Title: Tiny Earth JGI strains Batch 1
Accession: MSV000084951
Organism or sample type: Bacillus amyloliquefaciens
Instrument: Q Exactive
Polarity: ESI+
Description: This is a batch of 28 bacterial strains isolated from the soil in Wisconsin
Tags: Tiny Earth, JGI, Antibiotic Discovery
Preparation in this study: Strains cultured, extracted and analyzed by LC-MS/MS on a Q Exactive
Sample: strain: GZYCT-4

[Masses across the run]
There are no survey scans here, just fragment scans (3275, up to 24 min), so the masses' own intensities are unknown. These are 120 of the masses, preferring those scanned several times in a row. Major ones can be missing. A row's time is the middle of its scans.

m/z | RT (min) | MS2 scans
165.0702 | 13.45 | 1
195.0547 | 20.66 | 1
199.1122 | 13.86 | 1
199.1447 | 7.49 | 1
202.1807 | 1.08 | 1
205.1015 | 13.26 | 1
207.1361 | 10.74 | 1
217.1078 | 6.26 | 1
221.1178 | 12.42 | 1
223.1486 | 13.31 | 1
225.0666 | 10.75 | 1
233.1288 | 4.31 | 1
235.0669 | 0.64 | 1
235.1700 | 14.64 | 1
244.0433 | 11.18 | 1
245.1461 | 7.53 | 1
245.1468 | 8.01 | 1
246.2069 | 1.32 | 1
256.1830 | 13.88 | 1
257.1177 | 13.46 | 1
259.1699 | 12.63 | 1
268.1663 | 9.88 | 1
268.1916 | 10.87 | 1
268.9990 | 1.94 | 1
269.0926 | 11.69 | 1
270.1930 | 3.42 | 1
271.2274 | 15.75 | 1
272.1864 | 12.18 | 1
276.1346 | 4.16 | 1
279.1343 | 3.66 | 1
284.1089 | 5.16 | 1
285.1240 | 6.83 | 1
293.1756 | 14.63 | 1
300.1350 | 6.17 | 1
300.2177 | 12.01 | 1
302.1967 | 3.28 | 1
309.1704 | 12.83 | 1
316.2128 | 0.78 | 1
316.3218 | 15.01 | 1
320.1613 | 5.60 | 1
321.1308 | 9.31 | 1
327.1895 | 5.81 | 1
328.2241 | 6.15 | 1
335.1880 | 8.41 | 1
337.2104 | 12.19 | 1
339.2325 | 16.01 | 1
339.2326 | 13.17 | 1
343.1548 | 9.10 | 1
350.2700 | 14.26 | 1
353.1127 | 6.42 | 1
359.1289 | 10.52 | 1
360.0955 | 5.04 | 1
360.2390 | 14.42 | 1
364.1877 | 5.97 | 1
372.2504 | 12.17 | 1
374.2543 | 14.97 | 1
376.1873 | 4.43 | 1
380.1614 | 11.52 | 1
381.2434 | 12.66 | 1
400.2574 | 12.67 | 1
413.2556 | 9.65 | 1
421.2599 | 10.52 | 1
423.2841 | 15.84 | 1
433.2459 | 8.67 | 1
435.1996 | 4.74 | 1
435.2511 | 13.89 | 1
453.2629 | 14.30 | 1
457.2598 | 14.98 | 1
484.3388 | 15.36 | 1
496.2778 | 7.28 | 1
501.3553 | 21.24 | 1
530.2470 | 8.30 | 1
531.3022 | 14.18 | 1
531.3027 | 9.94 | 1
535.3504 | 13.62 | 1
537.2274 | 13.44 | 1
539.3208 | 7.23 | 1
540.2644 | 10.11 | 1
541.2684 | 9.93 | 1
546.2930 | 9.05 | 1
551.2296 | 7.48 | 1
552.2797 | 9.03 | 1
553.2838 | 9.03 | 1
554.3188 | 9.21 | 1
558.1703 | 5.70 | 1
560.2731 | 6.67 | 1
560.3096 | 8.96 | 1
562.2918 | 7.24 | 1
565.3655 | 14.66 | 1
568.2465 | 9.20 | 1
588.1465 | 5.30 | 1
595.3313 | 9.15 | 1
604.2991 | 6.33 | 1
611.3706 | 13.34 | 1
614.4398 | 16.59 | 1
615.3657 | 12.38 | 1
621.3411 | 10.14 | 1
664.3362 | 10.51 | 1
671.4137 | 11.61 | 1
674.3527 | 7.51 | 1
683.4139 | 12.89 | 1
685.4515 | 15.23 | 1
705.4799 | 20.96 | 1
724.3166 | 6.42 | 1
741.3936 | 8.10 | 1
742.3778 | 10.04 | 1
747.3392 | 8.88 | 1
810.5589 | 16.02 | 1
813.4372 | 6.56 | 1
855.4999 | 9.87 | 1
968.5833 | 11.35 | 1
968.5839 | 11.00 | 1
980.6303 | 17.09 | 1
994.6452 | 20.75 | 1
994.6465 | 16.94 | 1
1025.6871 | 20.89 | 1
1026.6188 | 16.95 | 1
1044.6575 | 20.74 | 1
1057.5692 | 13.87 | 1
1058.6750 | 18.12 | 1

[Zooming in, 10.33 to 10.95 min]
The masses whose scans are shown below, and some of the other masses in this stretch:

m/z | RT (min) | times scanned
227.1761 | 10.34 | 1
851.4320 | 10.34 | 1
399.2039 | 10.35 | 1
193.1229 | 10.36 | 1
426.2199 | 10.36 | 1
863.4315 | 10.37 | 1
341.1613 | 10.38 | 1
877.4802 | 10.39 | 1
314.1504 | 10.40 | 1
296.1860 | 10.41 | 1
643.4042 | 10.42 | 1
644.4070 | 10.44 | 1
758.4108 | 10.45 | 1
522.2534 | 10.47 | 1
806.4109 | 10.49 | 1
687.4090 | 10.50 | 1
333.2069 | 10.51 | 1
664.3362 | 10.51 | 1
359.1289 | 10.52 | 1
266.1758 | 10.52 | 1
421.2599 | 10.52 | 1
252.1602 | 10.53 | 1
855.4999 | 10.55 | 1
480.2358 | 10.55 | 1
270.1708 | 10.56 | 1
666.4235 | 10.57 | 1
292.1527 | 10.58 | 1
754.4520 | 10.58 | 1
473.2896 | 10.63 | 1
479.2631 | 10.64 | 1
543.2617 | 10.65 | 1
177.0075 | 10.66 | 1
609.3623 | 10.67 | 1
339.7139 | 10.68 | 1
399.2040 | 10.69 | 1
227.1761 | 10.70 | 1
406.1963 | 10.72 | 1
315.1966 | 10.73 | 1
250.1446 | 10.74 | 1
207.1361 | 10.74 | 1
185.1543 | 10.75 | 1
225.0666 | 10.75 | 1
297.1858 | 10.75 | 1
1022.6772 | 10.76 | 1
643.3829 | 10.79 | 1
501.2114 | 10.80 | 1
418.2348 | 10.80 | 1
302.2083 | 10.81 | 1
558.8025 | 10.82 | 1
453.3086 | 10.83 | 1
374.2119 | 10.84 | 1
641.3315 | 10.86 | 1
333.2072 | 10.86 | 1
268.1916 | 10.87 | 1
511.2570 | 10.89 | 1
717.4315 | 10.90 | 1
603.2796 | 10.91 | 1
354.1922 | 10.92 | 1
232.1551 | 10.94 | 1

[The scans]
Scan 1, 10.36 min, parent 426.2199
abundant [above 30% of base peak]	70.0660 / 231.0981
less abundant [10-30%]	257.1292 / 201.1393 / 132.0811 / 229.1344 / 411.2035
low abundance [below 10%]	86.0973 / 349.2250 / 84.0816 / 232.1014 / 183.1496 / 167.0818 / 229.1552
Fragments with one fitting formula: 132.0811 C9H10N+, 86.0973 C5H12N+.

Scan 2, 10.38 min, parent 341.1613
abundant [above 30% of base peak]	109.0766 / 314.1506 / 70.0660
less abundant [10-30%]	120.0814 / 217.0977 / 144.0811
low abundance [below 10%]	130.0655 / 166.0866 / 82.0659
Peaks explained: 314.1506 C17H20N3O3+, 109.0766 C6H9N2+, 70.0660 C4H8N+. C18H21N4O3+; most likely C18H20N4O3 as [M+H]+. No structure assigned. (p = 0.98). Class: Carboxylic acids and derivatives.
Candidates for C18H20N4O3 [M+H]+, with the chance of each: N#CCN1CCCC1C(=O)NC(Cc1c[nH]c2ccccc12)C(=O)O (in silico): 20%; not listed: 80%

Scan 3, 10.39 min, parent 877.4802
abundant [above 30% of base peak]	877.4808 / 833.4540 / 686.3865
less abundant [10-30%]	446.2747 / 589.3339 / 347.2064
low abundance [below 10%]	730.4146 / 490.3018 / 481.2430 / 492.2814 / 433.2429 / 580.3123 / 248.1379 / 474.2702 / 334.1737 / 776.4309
Assigned product ions: 833.4540 C41H62N8NaO9+, 686.3865 C32H53N7NaO8+, 248.1379 C11H19N3NaO2+. C43H66N8NaO10+; most likely C43H66N8O10 as [M+Na]+. No structure assigned. (p = 0.93).
Candidates for C43H66N8O10 [M+Na]+, with the chance of each: CC(C)C(NC(=O)C(NC(=O)C1CCCN1C(=O)C(N)C(C)O)C(C)C)C(=O)NC(C(=O)N1CCCC1C(=O)N1CCCC1C(=O)NC(Cc1ccccc1)C(=O)O)C(C)C: 48%; not listed: 52%

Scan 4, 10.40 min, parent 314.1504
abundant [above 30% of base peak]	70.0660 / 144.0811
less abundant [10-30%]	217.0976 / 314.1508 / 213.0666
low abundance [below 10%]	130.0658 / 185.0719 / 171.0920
[M+H]+ of C17H19N3O3; a weak lead is O=C(O)C1Cc2c([nH]c3ccccc23)CN1C(=O)C1CCCN1 or something close to it. (p = 0.52).
Candidates for C17H19N3O3 [M+H]+, with the chance of each: O=C(O)C1Cc2c([nH]c3ccccc23)CN1C(=O)C1CCCN1: 40%; not listed: 60%

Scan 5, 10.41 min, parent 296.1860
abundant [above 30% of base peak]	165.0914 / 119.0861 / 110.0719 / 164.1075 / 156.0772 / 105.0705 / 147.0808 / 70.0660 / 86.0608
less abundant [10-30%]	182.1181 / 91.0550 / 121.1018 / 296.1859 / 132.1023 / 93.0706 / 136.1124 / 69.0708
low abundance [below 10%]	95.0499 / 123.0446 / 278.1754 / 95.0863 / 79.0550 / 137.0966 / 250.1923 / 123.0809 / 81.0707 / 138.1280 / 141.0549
Assigned product ions: 165.0914 C10H13O2+, 164.1075 C10H14NO+, 119.0861 C9H11+. Ion formula C16H26NO4+; adduct and structure open. (p = 0.99)

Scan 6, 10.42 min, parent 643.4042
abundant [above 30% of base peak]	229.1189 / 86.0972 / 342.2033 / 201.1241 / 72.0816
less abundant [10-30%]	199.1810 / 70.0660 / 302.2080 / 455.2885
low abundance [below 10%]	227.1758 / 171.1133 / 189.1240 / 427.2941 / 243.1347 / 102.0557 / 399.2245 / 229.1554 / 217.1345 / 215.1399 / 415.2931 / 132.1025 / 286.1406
Assigned product ions: 342.2033 C16H28N3O5+, 229.1189 C10H17N2O4+, 86.0972 C5H12N+. C30H55N6O9+; most likely C30H54N6O9 as [M+H]+. No structure assigned. (p = 0.91)

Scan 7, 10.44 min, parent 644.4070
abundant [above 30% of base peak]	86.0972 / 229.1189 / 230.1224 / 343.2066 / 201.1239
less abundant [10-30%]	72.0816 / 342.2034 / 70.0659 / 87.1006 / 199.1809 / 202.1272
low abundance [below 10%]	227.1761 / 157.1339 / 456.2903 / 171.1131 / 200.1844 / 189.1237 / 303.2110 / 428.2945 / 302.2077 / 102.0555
C30H55N6O9+; most likely C30H54N6O9 as [M+H]+. No structure assigned. The selected precursor is its M+1 isotope peak. (p = 0.83)

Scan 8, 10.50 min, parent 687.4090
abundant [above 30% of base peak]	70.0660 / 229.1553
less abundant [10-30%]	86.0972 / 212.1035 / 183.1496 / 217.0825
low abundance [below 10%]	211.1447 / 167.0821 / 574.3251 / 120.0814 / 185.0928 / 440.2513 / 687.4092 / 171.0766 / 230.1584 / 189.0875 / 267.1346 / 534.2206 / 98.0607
Fragment formulas: 229.1553 C11H21N2O3+, 217.0825 C8H13N2O5+, 212.1035 C9H14N3O3+, 183.1496 C10H19N2O+, 86.0972 C5H12N+, 70.0660 C4H8N+. C35H55N6O8+; most likely C35H54N6O8 as [M+H]+. No structure assigned. (p = 0.92)

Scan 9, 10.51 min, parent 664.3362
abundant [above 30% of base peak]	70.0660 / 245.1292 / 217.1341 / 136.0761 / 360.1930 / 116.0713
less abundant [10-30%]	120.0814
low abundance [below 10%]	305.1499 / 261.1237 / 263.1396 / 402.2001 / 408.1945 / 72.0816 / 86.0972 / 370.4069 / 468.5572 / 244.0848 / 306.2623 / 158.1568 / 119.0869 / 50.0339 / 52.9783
Assigned product ions: 245.1292 C14H17N2O2+, 217.1341 C13H17N2O+, 136.0761 C8H10NO+, 70.0660 C4H8N+. C35H46N5O8+; most likely C35H45N5O8 as [M+H]+. No structure assigned. (p = 0.99).
Candidates for C35H45N5O8 [M+H]+, with the chance of each: CC(=O)NC(C(=O)NC(Cc1ccc(O)cc1)C(=O)N1CCCC1C(=O)NC(Cc1ccccc1)C(=O)N1CCCC1C(=O)O)C(C)C (in silico): 13%; not listed: 87%

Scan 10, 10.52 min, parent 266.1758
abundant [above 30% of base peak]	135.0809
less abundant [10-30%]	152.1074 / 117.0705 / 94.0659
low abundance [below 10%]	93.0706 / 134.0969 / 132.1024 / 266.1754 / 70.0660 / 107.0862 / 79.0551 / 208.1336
Ion formula C15H24NO3+; adduct and structure open. (p = 1.00)

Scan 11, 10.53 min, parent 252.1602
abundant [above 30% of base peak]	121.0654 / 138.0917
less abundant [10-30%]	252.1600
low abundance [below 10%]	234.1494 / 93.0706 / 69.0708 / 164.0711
Peaks explained: 138.0917 C8H12NO+, 121.0654 C8H9O+. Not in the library, but it fragments like 3-hydroxypentanoyl tyramine (CCC(O)CC(=O)NCCc1ccc(O)cc1) offset by +14.0157 = +CH2. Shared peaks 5, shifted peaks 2. Formula C14H21NO3, [M+H]+. Likely change: one more CH2 (methylated form or homolog).

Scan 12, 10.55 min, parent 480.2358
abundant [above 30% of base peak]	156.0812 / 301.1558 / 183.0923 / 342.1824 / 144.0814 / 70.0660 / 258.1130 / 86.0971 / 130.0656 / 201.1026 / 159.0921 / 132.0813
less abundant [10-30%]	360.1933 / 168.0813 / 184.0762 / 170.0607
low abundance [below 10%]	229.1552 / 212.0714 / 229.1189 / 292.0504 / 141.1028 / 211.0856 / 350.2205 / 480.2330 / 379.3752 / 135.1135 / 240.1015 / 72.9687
Assigned ions: 301.1558 C17H21N2O3+, 156.0812 C11H10N+. C23H34N3O8+; most likely C23H33N3O8 as [M+H]+. No structure assigned. (p = 0.95) Class: Carboxylic acids and derivatives.

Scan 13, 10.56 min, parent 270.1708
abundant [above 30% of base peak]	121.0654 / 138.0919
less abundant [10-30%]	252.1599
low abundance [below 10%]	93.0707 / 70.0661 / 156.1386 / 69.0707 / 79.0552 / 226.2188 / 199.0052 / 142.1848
Peaks explained: 252.1599 C14H22NO3+, 138.0919 C8H12NO+, 121.0654 C8H9O+, 93.0707 C7H9+. C14H24NO4+; most likely C14H23NO4 as [M+H]+. No structure assigned. (p = 0.78)

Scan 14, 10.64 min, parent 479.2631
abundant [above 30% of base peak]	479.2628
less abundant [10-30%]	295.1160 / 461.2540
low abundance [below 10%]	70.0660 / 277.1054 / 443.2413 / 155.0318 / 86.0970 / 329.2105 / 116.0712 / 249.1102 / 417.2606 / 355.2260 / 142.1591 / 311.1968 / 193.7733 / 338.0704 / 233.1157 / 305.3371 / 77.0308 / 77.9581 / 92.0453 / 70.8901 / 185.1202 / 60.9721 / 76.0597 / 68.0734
Losses from the precursor: H2O to 461.2540, 2 H2O to 443.2413. Fragments with one fitting formula: 142.1591 C9H20N+, 116.0712 C5H10NO2+, 86.0970 C5H12N+.

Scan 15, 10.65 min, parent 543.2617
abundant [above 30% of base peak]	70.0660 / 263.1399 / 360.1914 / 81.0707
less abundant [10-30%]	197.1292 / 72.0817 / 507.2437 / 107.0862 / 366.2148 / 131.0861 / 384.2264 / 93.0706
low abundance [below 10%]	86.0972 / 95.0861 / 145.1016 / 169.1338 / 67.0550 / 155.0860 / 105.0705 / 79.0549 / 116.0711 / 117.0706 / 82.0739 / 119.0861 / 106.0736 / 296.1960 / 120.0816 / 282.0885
Fragments with one fitting formula: 131.0861 C10H11+, 107.0862 C8H11+, 93.0706 C7H9+, 86.0972 C5H12N+, 81.0707 C6H9+.

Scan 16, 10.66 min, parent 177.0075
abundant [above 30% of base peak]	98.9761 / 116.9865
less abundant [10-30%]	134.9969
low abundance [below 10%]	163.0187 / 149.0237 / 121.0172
Likely calcium adduct ion: CaC4H9O5+. (p = 0.91)

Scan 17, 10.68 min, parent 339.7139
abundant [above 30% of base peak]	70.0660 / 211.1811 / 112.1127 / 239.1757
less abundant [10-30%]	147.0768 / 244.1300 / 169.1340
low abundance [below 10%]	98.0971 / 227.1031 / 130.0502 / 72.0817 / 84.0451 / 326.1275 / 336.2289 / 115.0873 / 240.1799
Fragments with one fitting formula: 130.0502 C5H8NO3+, 112.1127 C7H14N+, 98.0971 C6H12N+.

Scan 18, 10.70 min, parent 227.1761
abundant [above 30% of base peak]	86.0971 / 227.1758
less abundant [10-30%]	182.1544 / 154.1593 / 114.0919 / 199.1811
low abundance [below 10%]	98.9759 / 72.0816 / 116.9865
Assigned ions: 182.1544 C11H20NO+, 86.0971 C5H12N+. Ion formula C12H23N2O2+; adduct and structure open. (p = 1.00) Class: Carboxylic acids and derivatives.

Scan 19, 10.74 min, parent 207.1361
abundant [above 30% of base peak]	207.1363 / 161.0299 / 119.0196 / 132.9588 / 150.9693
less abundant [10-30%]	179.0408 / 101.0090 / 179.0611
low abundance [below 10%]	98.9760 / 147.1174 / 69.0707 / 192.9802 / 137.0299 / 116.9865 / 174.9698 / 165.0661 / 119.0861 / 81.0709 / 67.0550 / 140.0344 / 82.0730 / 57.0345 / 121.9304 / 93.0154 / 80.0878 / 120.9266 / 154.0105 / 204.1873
Ion formula C11H20NaO2+; adduct and structure open. Another ion of the same compound would help confirm this. Some main peaks are unassigned, so the spectrum may be mixed.

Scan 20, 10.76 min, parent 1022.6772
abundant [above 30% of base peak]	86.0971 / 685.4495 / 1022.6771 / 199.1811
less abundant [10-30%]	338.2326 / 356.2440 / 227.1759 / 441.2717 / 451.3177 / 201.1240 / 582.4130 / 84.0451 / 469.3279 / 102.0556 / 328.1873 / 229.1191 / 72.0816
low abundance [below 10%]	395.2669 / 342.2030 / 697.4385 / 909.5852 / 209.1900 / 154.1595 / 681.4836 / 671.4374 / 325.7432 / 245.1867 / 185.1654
Fragments: 685.4495 C32H65N2O13+, 451.3177 C25H43N2O5+, 356.2440 C19H34NO5+, 227.1759 C12H23N2O2+, 199.1811 C11H23N2O+, 86.0971 C5H12N+. C52H92N7O13+; most likely C52H91N7O13 as [M+H]+. No structure assigned. (p = 0.96) Class: Peptidomimetics.

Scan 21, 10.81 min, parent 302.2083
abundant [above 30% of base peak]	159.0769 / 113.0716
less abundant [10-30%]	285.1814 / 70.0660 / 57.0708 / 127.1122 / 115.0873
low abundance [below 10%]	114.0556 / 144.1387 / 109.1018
Assigned product ions: 159.0769 C6H11N2O3+, 113.0716 C5H9N2O+. Neutral formula C14H27N3O4 ([M+H]+); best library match Citrulline-C8:0, SMILES CCCCCCCC(=O)NC(CCCNC(N)=O)C(=O)O.

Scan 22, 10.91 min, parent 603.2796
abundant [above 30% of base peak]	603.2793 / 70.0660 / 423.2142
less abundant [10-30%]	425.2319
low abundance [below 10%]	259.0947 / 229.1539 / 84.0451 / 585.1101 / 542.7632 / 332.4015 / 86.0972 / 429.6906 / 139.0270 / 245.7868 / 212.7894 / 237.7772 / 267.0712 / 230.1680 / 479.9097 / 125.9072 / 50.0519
Fragments with one fitting formula: 86.0972 C5H12N+, 84.0451 C4H6NO+.

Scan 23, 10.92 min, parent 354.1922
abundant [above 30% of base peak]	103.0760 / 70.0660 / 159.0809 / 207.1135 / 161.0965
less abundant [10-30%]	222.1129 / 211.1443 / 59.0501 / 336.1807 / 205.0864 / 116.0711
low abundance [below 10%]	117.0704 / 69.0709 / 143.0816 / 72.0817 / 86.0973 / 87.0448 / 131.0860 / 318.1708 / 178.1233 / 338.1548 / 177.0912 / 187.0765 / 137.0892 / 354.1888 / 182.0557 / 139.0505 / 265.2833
Best ion formula, uncertain: C18H28NO6+. (p = 0.79).
Candidates, with the chance of each: COC1COC(=O)C2CCCN2C(=O)C(C)COC(=O)CC=CC1C as [M+H]+: 19%; CC1(C)OCC(COC(=O)CCc2ccc(OCC3CO3)cc2)O1 as [M+NH4]+: 11%; COC1C=CCC(=O)N2CCCC2C(=O)OCC(C)C(=O)OCC1C as [M+H]+: 7%; COC1COC(=O)C(C)COC(=O)C2CCCN2C(=O)CC=CC1C as [M+H]+: 4%; not listed: 59%

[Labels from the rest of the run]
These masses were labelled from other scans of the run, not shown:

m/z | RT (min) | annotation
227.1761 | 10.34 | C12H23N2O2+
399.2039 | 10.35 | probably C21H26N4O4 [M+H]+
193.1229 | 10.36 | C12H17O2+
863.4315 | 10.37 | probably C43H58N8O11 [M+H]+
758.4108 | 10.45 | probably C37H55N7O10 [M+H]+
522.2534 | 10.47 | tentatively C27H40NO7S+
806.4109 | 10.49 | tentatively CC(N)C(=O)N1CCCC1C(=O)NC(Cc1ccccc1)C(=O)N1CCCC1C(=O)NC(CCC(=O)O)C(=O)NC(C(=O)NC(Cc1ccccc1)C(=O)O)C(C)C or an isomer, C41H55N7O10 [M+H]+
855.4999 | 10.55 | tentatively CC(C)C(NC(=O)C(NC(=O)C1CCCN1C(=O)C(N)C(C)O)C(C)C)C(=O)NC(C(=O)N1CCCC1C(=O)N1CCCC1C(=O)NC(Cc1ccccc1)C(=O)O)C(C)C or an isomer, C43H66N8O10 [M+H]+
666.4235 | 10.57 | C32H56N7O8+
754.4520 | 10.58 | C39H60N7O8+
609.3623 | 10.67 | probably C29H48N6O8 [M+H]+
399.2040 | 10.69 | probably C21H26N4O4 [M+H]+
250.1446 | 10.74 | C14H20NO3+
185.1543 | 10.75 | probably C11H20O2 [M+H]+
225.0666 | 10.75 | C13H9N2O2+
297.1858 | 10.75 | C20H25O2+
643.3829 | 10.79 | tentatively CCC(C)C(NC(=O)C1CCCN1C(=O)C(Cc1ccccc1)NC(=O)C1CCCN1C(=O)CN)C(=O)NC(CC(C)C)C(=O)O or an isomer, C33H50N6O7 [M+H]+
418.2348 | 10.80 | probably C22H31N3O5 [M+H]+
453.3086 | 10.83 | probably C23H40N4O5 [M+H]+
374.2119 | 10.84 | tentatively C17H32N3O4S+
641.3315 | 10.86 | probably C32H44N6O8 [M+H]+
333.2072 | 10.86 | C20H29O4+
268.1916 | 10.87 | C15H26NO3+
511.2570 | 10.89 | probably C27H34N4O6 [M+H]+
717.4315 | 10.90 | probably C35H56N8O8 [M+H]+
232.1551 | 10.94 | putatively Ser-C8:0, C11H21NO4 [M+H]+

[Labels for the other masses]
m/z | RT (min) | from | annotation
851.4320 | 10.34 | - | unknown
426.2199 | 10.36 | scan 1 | unknown
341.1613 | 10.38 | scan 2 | probably C18H20N4O3 [M+H]+
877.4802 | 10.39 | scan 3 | probably C43H66N8O10 [M+Na]+
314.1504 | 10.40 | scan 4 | tentatively O=C(O)C1Cc2c([nH]c3ccccc23)CN1C(=O)C1CCCN1 or an isomer, C17H19N3O3 [M+H]+
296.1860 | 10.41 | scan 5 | C16H26NO4+
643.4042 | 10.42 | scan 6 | probably C30H54N6O9 [M+H]+
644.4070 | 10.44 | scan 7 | perhaps an isotope peak of C30H55N6O9+
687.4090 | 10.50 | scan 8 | probably C35H54N6O8 [M+H]+
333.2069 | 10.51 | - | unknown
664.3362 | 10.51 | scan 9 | probably C35H45N5O8 [M+H]+
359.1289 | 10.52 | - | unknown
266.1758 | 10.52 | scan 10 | C15H24NO3+
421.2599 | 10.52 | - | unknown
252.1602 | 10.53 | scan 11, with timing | probably [M+H-H2O]+ of the molecule that gives 270.1708 (C14H23NO4)
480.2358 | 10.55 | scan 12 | probably C23H33N3O8 [M+H]+
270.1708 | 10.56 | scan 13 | probably C14H23NO4 [M+H]+
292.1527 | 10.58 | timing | probably [M+Na]+ of the molecule that gives 270.1708 (C14H23NO4)
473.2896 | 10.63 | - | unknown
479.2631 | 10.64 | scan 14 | unknown
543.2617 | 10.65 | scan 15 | unknown
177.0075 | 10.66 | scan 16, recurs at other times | probably a calcium adduct ion (perhaps background, or a peak's tail)
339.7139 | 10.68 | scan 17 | unknown
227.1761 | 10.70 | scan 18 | C12H23N2O2+
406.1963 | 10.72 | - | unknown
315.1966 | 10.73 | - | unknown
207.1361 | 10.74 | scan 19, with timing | probably [M+Na]+ of the molecule that gives 185.1543 (C11H20O2)
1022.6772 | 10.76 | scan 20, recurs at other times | probably C52H91N7O13 [M+H]+ (perhaps background, or a peak's tail)
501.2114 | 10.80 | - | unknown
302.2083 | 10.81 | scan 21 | putatively Citrulline-C8:0, C14H27N3O4 [M+H]+
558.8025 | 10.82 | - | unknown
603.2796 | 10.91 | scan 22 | unknown
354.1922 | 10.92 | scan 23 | tentatively C18H28NO6+

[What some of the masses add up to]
- At 10.56 min, 3 masses probably come from one molecule, C14H23NO4: 270.1708 [M+H]+, 292.1527 [M+Na]+ and 252.1602 [M+H-H2O]+.
- At 10.75 min, 2 masses probably come from one molecule, C11H20O2: 185.1543 [M+H]+ and 207.1361 [M+Na]+.